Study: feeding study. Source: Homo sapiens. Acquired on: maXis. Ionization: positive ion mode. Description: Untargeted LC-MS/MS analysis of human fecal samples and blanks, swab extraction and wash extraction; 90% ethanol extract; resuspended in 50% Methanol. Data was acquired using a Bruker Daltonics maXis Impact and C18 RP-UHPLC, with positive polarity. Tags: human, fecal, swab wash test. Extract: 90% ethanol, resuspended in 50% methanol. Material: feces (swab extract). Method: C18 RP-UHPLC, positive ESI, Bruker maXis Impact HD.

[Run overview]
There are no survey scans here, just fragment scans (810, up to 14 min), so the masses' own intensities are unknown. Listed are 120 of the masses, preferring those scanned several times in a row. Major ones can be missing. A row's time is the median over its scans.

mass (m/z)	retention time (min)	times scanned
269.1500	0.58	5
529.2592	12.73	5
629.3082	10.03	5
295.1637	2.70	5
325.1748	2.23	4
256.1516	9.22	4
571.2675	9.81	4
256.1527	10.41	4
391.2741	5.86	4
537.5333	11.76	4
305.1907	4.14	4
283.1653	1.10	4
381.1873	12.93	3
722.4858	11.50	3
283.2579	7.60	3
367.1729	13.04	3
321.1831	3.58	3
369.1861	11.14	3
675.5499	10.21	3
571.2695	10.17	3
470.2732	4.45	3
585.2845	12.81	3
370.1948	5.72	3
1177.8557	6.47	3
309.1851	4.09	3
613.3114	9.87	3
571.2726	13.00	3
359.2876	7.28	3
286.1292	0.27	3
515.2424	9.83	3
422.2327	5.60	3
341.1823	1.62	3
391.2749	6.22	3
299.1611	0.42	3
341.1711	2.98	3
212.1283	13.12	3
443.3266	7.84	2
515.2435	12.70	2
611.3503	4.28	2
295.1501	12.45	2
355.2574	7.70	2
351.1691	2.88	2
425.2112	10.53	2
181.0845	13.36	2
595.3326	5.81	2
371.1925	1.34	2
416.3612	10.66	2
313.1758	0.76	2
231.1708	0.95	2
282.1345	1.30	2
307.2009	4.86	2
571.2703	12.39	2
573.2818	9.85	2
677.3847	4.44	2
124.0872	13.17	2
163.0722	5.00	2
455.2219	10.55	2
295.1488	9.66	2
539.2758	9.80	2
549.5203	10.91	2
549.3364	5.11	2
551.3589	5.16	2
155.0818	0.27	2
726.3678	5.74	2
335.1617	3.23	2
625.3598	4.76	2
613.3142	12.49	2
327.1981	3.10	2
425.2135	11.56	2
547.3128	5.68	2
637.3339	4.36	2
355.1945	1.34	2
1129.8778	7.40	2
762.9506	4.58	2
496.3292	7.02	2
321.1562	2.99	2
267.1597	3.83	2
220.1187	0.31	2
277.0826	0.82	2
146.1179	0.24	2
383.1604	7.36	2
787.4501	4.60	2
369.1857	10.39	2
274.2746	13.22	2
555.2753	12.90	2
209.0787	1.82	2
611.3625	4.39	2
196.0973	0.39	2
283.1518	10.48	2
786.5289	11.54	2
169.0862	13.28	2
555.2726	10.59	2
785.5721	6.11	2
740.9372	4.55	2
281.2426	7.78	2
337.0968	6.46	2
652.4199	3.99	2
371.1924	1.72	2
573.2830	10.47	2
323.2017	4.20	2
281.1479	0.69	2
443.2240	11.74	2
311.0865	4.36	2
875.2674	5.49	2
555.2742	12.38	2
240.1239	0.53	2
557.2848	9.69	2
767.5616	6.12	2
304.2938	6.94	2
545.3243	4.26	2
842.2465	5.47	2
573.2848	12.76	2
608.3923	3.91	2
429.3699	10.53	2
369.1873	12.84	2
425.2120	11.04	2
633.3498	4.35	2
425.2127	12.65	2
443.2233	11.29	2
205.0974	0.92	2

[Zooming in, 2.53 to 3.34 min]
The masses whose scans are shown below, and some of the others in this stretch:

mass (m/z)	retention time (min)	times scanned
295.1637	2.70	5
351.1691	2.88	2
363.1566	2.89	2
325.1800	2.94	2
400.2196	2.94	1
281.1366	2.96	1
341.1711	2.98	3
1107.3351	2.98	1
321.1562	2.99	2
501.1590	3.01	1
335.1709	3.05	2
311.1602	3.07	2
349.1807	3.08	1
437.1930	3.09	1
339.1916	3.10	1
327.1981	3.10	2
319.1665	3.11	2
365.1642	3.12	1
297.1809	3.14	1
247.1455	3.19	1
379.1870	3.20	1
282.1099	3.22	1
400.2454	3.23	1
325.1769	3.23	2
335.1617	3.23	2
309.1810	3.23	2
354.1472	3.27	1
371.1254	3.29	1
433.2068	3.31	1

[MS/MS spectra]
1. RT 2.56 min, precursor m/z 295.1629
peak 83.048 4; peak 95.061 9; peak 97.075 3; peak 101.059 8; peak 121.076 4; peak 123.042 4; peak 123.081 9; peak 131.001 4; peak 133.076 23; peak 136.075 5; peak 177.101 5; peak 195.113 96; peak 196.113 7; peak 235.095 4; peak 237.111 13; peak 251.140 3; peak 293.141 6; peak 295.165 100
Ion formula probably C15H23N2O4+.
Annotated peaks:
- 83.048 C5H7O+
- 95.061 C5H7N2+
- 101.059 C5H9O2+
- 121.076 C7H9N2+
- 133.076 C8H9N2+
- 136.075 C8H10NO+
- 177.101 C10H13N2O+
- 195.113 C10H15N2O2+
- 237.111 C13H17O4+ (loss of C2H6N2)
- 295.165 precursor

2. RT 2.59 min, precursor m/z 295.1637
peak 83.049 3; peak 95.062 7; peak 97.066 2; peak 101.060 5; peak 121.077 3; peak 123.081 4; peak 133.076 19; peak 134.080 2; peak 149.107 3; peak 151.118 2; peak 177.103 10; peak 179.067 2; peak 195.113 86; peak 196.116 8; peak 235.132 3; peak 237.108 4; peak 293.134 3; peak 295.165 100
Ion formula probably C15H23N2O4+.
Annotated peaks:
- 95.062 C5H7N2+
- 101.060 C5H9O2+
- 133.076 C8H9N2+
- 177.103 C10H13N2O+
- 195.113 C10H15N2O2+
- 295.165 precursor

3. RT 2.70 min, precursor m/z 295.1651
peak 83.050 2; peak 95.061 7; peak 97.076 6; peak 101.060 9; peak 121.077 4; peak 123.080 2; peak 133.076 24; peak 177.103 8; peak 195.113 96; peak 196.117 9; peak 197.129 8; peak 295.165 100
Ion formula probably C15H23N2O4+.
Annotated peaks:
- 95.061 C5H7N2+
- 97.076 C5H9N2+
- 101.060 C5H9O2+
- 133.076 C8H9N2+
- 177.103 C10H13N2O+
- 195.113 C10H15N2O2+
- 197.129 C10H17N2O2+ (loss of C5H6O2)
- 295.165 precursor

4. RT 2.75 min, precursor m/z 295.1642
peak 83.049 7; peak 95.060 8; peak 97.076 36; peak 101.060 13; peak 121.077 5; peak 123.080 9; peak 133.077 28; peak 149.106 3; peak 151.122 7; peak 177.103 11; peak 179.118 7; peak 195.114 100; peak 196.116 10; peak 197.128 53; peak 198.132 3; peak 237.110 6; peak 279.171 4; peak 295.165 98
Ranked ion formulas (unconfirmed): C15H23N2O4+, score 0.88. The first would be C15H22N2O4 as [M+H]+. If C15H23N2O4+: peaks explained: 237.110 C13H17O4+, 197.128 C10H17N2O2+, 195.114 C10H15N2O2+, 179.118 C10H15N2O+, 177.103 C10H13N2O+, 151.122 C9H15N2+, 133.077 C8H9N2+, 121.077 C7H9N2+, 101.060 C5H9O2+, 97.076 C5H9N2+, 95.060 C5H7N2+, 83.049 C5H7O+. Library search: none.

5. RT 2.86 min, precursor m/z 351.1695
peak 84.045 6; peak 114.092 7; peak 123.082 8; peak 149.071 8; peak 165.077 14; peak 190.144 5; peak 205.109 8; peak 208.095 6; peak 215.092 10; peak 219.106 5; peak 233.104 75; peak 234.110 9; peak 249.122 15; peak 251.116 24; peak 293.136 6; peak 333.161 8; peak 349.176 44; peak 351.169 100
Neutral losses: H2O to 333.161, C6H10O4 to 205.109. By mass alone: 84.045 C4H6NO+. Formula: undetermined. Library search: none.

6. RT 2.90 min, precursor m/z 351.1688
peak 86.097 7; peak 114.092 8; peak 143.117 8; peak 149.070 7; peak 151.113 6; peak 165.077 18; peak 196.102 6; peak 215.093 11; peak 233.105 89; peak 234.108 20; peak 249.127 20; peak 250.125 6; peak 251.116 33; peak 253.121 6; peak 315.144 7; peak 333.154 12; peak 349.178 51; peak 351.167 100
By mass alone: 151.113 C10H15O+, 86.097 C5H12N+. Formula: undetermined. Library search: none.

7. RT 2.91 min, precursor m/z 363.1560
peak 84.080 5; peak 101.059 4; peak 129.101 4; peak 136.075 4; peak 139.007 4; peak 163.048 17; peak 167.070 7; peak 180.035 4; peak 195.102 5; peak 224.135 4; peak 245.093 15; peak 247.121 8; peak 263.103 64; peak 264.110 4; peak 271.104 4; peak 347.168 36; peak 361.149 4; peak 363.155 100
Likely formula C16H24N2O6 ([M+Na]+, ion C16H24N2NaO6+). Another ion of the same compound would help confirm this.
Annotated peaks:
- 84.080 C5H10N+
- 101.059 C5H9O2+
- 129.101 C6H13N2O+
- 195.102 C11H15O3+
- 245.093 C13H13N2O3+
- 263.103 C13H15N2O4+
- 271.104 C13H16N2NaO3+ (loss of C3H8O3)

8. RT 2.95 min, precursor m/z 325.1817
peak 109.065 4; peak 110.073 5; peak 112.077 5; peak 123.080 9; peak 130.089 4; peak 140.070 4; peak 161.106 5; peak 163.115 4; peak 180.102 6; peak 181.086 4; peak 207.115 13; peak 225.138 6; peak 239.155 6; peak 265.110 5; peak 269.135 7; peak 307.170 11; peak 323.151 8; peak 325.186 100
Neutral losses: H2O to 307.170. Formula: undetermined. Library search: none.

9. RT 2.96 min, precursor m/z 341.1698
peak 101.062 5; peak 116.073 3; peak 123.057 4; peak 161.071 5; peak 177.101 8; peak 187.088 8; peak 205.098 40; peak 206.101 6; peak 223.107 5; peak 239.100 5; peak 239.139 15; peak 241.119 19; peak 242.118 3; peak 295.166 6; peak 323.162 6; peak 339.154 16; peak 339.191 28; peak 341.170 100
Likely formula C16H24N2O6 ([M+H]+, ion C16H25N2O6+).
Annotated peaks:
- 161.071 C9H9N2O+
- 177.101 C10H13N2O+
- 187.088 C11H11N2O+
- 205.098 C11H13N2O2+
- 223.107 C11H15N2O3+
- 239.100 C11H15N2O4+
- 239.139 C12H19N2O3+
- 241.119 C11H17N2O4+
- 242.118 C15H16NO2+
- 295.166 C15H23N2O4+ (loss of CH2O2)
- 323.162 C16H23N2O5+ (loss of H2O)
- 341.170 precursor

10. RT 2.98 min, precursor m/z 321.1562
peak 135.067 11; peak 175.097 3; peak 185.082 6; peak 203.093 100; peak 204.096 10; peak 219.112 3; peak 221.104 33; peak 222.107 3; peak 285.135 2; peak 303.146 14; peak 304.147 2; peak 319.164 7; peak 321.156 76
Neutral losses: H2O to 303.146. Ranked ion formulas (unconfirmed): C15H21N4O4+, score 0.71. The first would be C15H20N4O4 as [M+H]+. If C15H21N4O4+: assigned ions: 303.146 C15H19N4O3+, 221.104 C10H13N4O2+, 203.093 C10H11N4O+, 135.067 C6H7N4+. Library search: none.

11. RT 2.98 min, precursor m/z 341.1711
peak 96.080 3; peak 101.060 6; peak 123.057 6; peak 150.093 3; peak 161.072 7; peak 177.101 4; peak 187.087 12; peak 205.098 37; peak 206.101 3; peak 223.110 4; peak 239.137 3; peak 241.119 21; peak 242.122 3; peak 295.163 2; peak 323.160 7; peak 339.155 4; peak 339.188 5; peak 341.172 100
Likely formula C16H24N2O6 ([M+H]+, ion C16H25N2O6+).
Annotated peaks:
- 96.080 C6H10N+
- 101.060 C5H9O2+
- 150.093 C9H12NO+
- 161.072 C9H9N2O+
- 177.101 C10H13N2O+
- 187.087 C11H11N2O+
- 205.098 C11H13N2O2+
- 223.110 C11H15N2O3+
- 239.137 C12H19N2O3+
- 241.119 C11H17N2O4+
- 295.163 C15H23N2O4+ (loss of CH2O2)
- 323.160 C16H23N2O5+ (loss of H2O)
- 341.172 precursor

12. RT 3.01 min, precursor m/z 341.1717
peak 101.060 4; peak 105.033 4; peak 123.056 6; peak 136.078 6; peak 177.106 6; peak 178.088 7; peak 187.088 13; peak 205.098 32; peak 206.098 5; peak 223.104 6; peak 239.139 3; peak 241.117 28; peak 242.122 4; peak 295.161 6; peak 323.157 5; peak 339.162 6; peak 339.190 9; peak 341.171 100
Likely formula C16H24N2O6 ([M+H]+, ion C16H25N2O6+). A better scan would help confirm this.
Annotated peaks:
- 101.060 C5H9O2+
- 105.033 C7H5O+
- 123.056 C6H7N2O+
- 187.088 C11H11N2O+
- 205.098 C11H13N2O2+
- 206.098 C15H12N+
- 239.139 C12H19N2O3+
- 241.117 C11H17N2O4+
- 323.157 C16H23N2O5+ (loss of H2O)
- 341.171 precursor

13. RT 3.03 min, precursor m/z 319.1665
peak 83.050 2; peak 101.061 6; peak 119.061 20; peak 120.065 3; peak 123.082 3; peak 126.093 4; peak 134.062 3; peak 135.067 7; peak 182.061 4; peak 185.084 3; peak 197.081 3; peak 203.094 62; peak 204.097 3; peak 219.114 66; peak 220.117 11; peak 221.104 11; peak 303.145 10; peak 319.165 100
By mass alone: 126.093 C7H12NO+, 101.061 C5H9O2+. Formula: undetermined. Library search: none.

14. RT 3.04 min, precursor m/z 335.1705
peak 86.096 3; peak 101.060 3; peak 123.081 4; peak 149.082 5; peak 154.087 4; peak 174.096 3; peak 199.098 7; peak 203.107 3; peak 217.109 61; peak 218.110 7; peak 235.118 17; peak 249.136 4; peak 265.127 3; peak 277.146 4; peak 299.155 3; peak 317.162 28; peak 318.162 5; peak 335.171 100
Neutral losses: H2O to 317.162. Ranked ion formulas (unconfirmed): C16H23N4O4+, score 0.67. The first would be C16H22N4O4 as [M+H]+. If C16H23N4O4+: assigned ions: 317.162 C16H21N4O3+, 265.127 C12H17N4O3+, 249.136 C12H17N4O2+, 235.118 C11H15N4O2+, 217.109 C11H13N4O+, 203.107 C13H15O2+, 154.087 C8H12NO2+, 101.060 C5H9O2+, 86.096 C5H12N+. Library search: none.

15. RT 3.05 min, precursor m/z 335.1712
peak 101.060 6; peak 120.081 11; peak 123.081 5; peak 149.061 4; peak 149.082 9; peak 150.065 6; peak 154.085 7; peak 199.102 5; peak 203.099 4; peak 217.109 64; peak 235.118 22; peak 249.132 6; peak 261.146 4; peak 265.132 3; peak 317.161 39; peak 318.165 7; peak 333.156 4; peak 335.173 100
Neutral losses: H2O to 317.161. Ranked ion formulas (unconfirmed): C16H23N4O4+, score 0.27. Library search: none.

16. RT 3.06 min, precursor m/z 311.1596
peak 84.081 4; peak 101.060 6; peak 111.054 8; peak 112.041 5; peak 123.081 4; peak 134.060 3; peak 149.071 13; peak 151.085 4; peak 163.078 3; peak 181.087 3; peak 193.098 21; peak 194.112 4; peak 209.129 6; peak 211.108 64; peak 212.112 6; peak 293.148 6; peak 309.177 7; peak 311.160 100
Ion formula probably C15H23N2O5+.
Annotated peaks:
- 84.081 C5H10N+
- 101.060 C5H9O2+
- 111.054 C5H7N2O+
- 134.060 C8H8NO+
- 149.071 C8H9N2O+
- 151.085 C8H11N2O+
- 181.087 C10H13O3+
- 193.098 C10H13N2O2+
- 209.129 C11H17N2O2+
- 211.108 C10H15N2O3+
- 293.148 C15H21N2O4+ (loss of H2O)
- 311.160 precursor

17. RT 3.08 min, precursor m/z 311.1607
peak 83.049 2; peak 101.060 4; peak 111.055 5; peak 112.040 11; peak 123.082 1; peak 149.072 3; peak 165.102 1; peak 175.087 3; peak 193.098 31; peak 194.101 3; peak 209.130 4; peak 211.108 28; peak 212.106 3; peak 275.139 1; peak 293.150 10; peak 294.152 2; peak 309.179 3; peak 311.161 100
Ion formula probably C15H23N2O5+.
Annotated peaks:
- 83.049 C5H7O+
- 101.060 C5H9O2+
- 111.055 C5H7N2O+
- 112.040 C5H6NO2+
- 149.072 C8H9N2O+
- 175.087 C10H11N2O+
- 193.098 C10H13N2O2+
- 209.130 C11H17N2O2+
- 211.108 C10H15N2O3+
- 212.106 C14H14NO+
- 293.150 C15H21N2O4+ (loss of H2O)
- 311.161 precursor

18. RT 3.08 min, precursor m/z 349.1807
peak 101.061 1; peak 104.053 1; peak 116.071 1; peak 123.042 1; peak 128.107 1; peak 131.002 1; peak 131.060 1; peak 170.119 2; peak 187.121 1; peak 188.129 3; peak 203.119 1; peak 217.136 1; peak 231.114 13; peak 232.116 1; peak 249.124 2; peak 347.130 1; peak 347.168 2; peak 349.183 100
Ion formula probably C18H23F2N4O+. A better scan would help confirm this.
Annotated peaks:
- 128.107 C7H14NO+
- 131.060 C8H7N2+
- 203.119 C12H15N2O+
- 349.183 precursor
Chance of each structure for C18H22F2N4O [M+H]+:
- Cc1ccc(C2CC(C(F)F)n3ncc(C(=O)NC(C)C)c3N2)cc1 0.31
- other 0.69

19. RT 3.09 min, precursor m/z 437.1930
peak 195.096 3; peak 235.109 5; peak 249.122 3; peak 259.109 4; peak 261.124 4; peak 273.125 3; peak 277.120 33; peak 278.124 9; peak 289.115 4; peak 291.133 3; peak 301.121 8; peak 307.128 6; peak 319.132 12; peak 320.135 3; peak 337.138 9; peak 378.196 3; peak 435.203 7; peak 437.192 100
Formula: undetermined. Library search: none.

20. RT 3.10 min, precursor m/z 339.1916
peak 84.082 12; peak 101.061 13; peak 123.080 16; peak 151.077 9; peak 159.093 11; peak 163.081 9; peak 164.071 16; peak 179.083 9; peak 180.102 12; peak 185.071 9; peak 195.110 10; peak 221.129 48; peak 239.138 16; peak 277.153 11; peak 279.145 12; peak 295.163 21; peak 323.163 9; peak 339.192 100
By mass alone: 101.061 C5H9O2+, 84.082 C5H10N+. Commonly read as 84.082 (lysine or pipecolate immonium), though other structures fit. Ranked ion formulas (unconfirmed): C17H27N2O5+, score 0.29. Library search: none.

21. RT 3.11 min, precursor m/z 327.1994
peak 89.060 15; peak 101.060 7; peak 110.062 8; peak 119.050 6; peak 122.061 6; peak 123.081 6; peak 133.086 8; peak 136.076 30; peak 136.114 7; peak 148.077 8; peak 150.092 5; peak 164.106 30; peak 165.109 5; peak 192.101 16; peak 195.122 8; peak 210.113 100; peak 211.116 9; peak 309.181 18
Ion formula probably C14H31O8+. A better scan would help confirm this. Some main peaks are unassigned, so the spectrum may be mixed.

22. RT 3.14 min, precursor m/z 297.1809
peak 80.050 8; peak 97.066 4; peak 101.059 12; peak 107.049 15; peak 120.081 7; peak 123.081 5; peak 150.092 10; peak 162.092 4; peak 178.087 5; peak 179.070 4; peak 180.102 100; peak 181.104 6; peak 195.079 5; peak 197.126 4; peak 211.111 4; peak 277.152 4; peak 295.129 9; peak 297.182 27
Likely formula C15H24N2O4 ([M+H]+, ion C15H25N2O4+).
Annotated peaks:
- 80.050 C5H6N+
- 101.059 C5H9O2+
- 107.049 C7H7O+
- 120.081 C8H10N+
- 150.092 C9H12NO+
- 178.087 C10H12NO2+
- 179.070 C10H11O3+
- 180.102 C10H14NO2+
- 297.182 precursor

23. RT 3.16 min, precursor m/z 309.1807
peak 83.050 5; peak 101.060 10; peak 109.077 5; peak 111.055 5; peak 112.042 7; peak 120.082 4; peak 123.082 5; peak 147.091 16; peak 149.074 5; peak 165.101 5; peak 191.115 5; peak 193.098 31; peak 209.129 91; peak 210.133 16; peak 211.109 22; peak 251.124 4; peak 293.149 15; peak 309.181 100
By mass alone: 109.077 C6H9N2+. Ranked ion formulas (unconfirmed): C16H25N2O4+, score 0.36. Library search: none.

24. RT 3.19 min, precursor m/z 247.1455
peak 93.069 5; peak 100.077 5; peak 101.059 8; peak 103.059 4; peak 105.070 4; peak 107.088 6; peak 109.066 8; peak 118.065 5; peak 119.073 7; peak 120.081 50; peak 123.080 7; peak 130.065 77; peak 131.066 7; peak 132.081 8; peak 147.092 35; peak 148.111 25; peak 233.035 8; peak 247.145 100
Composition C14H19N2O2+; not identified further.
Annotated peaks:
- 93.069 C7H9+
- 101.059 C5H9O2+
- 105.070 C8H9+
- 109.066 C7H9O+
- 118.065 C8H8N+
- 120.081 C8H10N+
- 130.065 C9H8N+
- 132.081 C9H10N+
- 147.092 C9H11N2+
- 148.111 C10H14N+ (loss of C4H5NO2)
- 247.145 precursor

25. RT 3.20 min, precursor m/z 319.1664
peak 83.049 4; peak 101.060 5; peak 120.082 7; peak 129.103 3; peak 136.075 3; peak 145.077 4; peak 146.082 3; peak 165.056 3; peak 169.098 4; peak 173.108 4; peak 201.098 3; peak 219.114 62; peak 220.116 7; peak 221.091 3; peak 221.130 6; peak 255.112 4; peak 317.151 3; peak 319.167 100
Ranked ion formulas (unconfirmed): C17H23N2O4+, score 0.21. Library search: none.

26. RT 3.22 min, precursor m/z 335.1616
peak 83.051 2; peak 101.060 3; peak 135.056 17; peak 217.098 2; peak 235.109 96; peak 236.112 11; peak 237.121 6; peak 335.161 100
Ranked ion formulas (unconfirmed): C14H27N2O5S+, score 0.13. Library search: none.

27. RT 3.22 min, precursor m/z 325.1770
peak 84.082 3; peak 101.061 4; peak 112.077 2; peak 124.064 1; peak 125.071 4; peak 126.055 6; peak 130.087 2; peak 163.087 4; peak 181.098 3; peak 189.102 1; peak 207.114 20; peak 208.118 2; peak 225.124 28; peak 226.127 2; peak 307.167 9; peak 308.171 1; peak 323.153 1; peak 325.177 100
Ion formula probably C16H25N2O5+. A better scan would help confirm this.
Annotated peaks:
- 84.082 C5H10N+
- 101.061 C5H9O2+
- 112.077 C6H10NO+
- 125.071 C6H9N2O+
- 126.055 C6H8NO2+
- 130.087 C6H12NO2+
- 163.087 C9H11N2O+
- 181.098 C9H13N2O2+
- 189.102 C11H13N2O+
- 207.114 C11H15N2O2+
- 225.124 C11H17N2O3+
- 307.167 C16H23N2O4+ (loss of H2O)
- 325.177 precursor

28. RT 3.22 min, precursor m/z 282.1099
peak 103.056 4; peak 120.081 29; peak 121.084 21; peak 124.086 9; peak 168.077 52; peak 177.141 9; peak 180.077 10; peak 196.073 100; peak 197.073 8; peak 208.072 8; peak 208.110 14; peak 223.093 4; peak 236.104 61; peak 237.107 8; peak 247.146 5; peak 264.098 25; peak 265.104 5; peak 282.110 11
Neutral losses: H2O to 264.098, CH2O2 to 236.104, C2H2O3 to 208.110. Ranked ion formulas (unconfirmed): C10H21NO6P+, score 0.68; C12H16N3O5+, score 0.19. The first would be C10H20NO6P as [M+H]+. If C10H21NO6P+: peaks explained: 264.098 C10H19NO5P+, 236.104 C9H19NO4P+, 208.110 C8H19NO3P+, 208.072 C7H15NO4P+, 196.073 C6H15NO4P+, 180.077 C6H15NO3P+, 168.077 C5H15NO3P+, 121.084 C5H13O3+, 120.081 C8H10N+, 103.056 C8H7+. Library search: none.

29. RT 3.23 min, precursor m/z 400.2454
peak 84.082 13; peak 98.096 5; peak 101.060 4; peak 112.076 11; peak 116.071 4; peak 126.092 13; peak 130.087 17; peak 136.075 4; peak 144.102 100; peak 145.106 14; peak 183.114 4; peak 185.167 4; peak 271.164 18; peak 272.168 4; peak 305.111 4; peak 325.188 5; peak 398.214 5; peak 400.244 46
By mass alone: 98.096 C6H12N+, 84.082 C5H10N+. Formula: undetermined. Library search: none.

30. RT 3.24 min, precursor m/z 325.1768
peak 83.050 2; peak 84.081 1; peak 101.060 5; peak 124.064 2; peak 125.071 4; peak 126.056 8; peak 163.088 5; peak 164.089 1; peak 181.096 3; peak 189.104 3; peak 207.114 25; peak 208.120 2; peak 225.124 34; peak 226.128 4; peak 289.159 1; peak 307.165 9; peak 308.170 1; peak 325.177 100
Ion formula probably C16H25N2O5+. A better scan would help confirm this.
Annotated peaks:
- 83.050 C5H7O+
- 101.060 C5H9O2+
- 125.071 C6H9N2O+
- 126.056 C6H8NO2+
- 181.096 C9H13N2O2+
- 189.104 C11H13N2O+
- 207.114 C11H15N2O2+
- 225.124 C11H17N2O3+
- 307.165 C16H23N2O4+ (loss of H2O)
- 325.177 precursor

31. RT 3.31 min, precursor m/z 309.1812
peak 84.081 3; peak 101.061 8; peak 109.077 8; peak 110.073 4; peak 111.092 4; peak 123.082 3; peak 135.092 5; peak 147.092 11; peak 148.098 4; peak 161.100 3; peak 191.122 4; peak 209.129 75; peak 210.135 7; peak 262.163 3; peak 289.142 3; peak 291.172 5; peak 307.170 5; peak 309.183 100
Ion formula probably C16H25N2O4+.
Annotated peaks:
- 84.081 C5H10N+
- 101.061 C5H9O2+
- 109.077 C6H9N2+
- 111.092 C6H11N2+
- 135.092 C8H11N2+
- 147.092 C9H11N2+
- 209.129 C11H17N2O2+
- 291.172 C16H23N2O3+ (loss of H2O)
- 309.183 precursor

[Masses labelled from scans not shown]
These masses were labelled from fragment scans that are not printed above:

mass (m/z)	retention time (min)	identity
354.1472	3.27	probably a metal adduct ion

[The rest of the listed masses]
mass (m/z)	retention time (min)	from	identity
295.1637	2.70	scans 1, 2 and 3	tentatively C15H23N2O4+
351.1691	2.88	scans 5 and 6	no label
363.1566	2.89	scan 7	probably C16H24N2O6 [M+Na]+
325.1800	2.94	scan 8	no label
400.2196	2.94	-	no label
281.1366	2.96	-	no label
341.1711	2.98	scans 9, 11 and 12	probably C16H24N2O6 [M+H]+
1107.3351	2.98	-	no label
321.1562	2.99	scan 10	no label
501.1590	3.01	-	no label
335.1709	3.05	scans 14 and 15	no label
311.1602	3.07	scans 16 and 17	tentatively C15H23N2O5+
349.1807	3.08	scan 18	tentatively C18H23F2N4O+
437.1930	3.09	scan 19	no label
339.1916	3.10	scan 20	no label
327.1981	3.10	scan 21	tentatively C14H31O8+ (the spectrum may be mixed)
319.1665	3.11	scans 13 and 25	no label
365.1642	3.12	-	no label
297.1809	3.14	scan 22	probably C15H24N2O4 [M+H]+
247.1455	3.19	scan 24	C14H19N2O2+
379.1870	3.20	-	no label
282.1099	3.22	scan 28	no label
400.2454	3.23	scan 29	no label
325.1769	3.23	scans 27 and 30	tentatively C16H25N2O5+
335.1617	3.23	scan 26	no label
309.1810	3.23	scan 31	tentatively C16H25N2O4+
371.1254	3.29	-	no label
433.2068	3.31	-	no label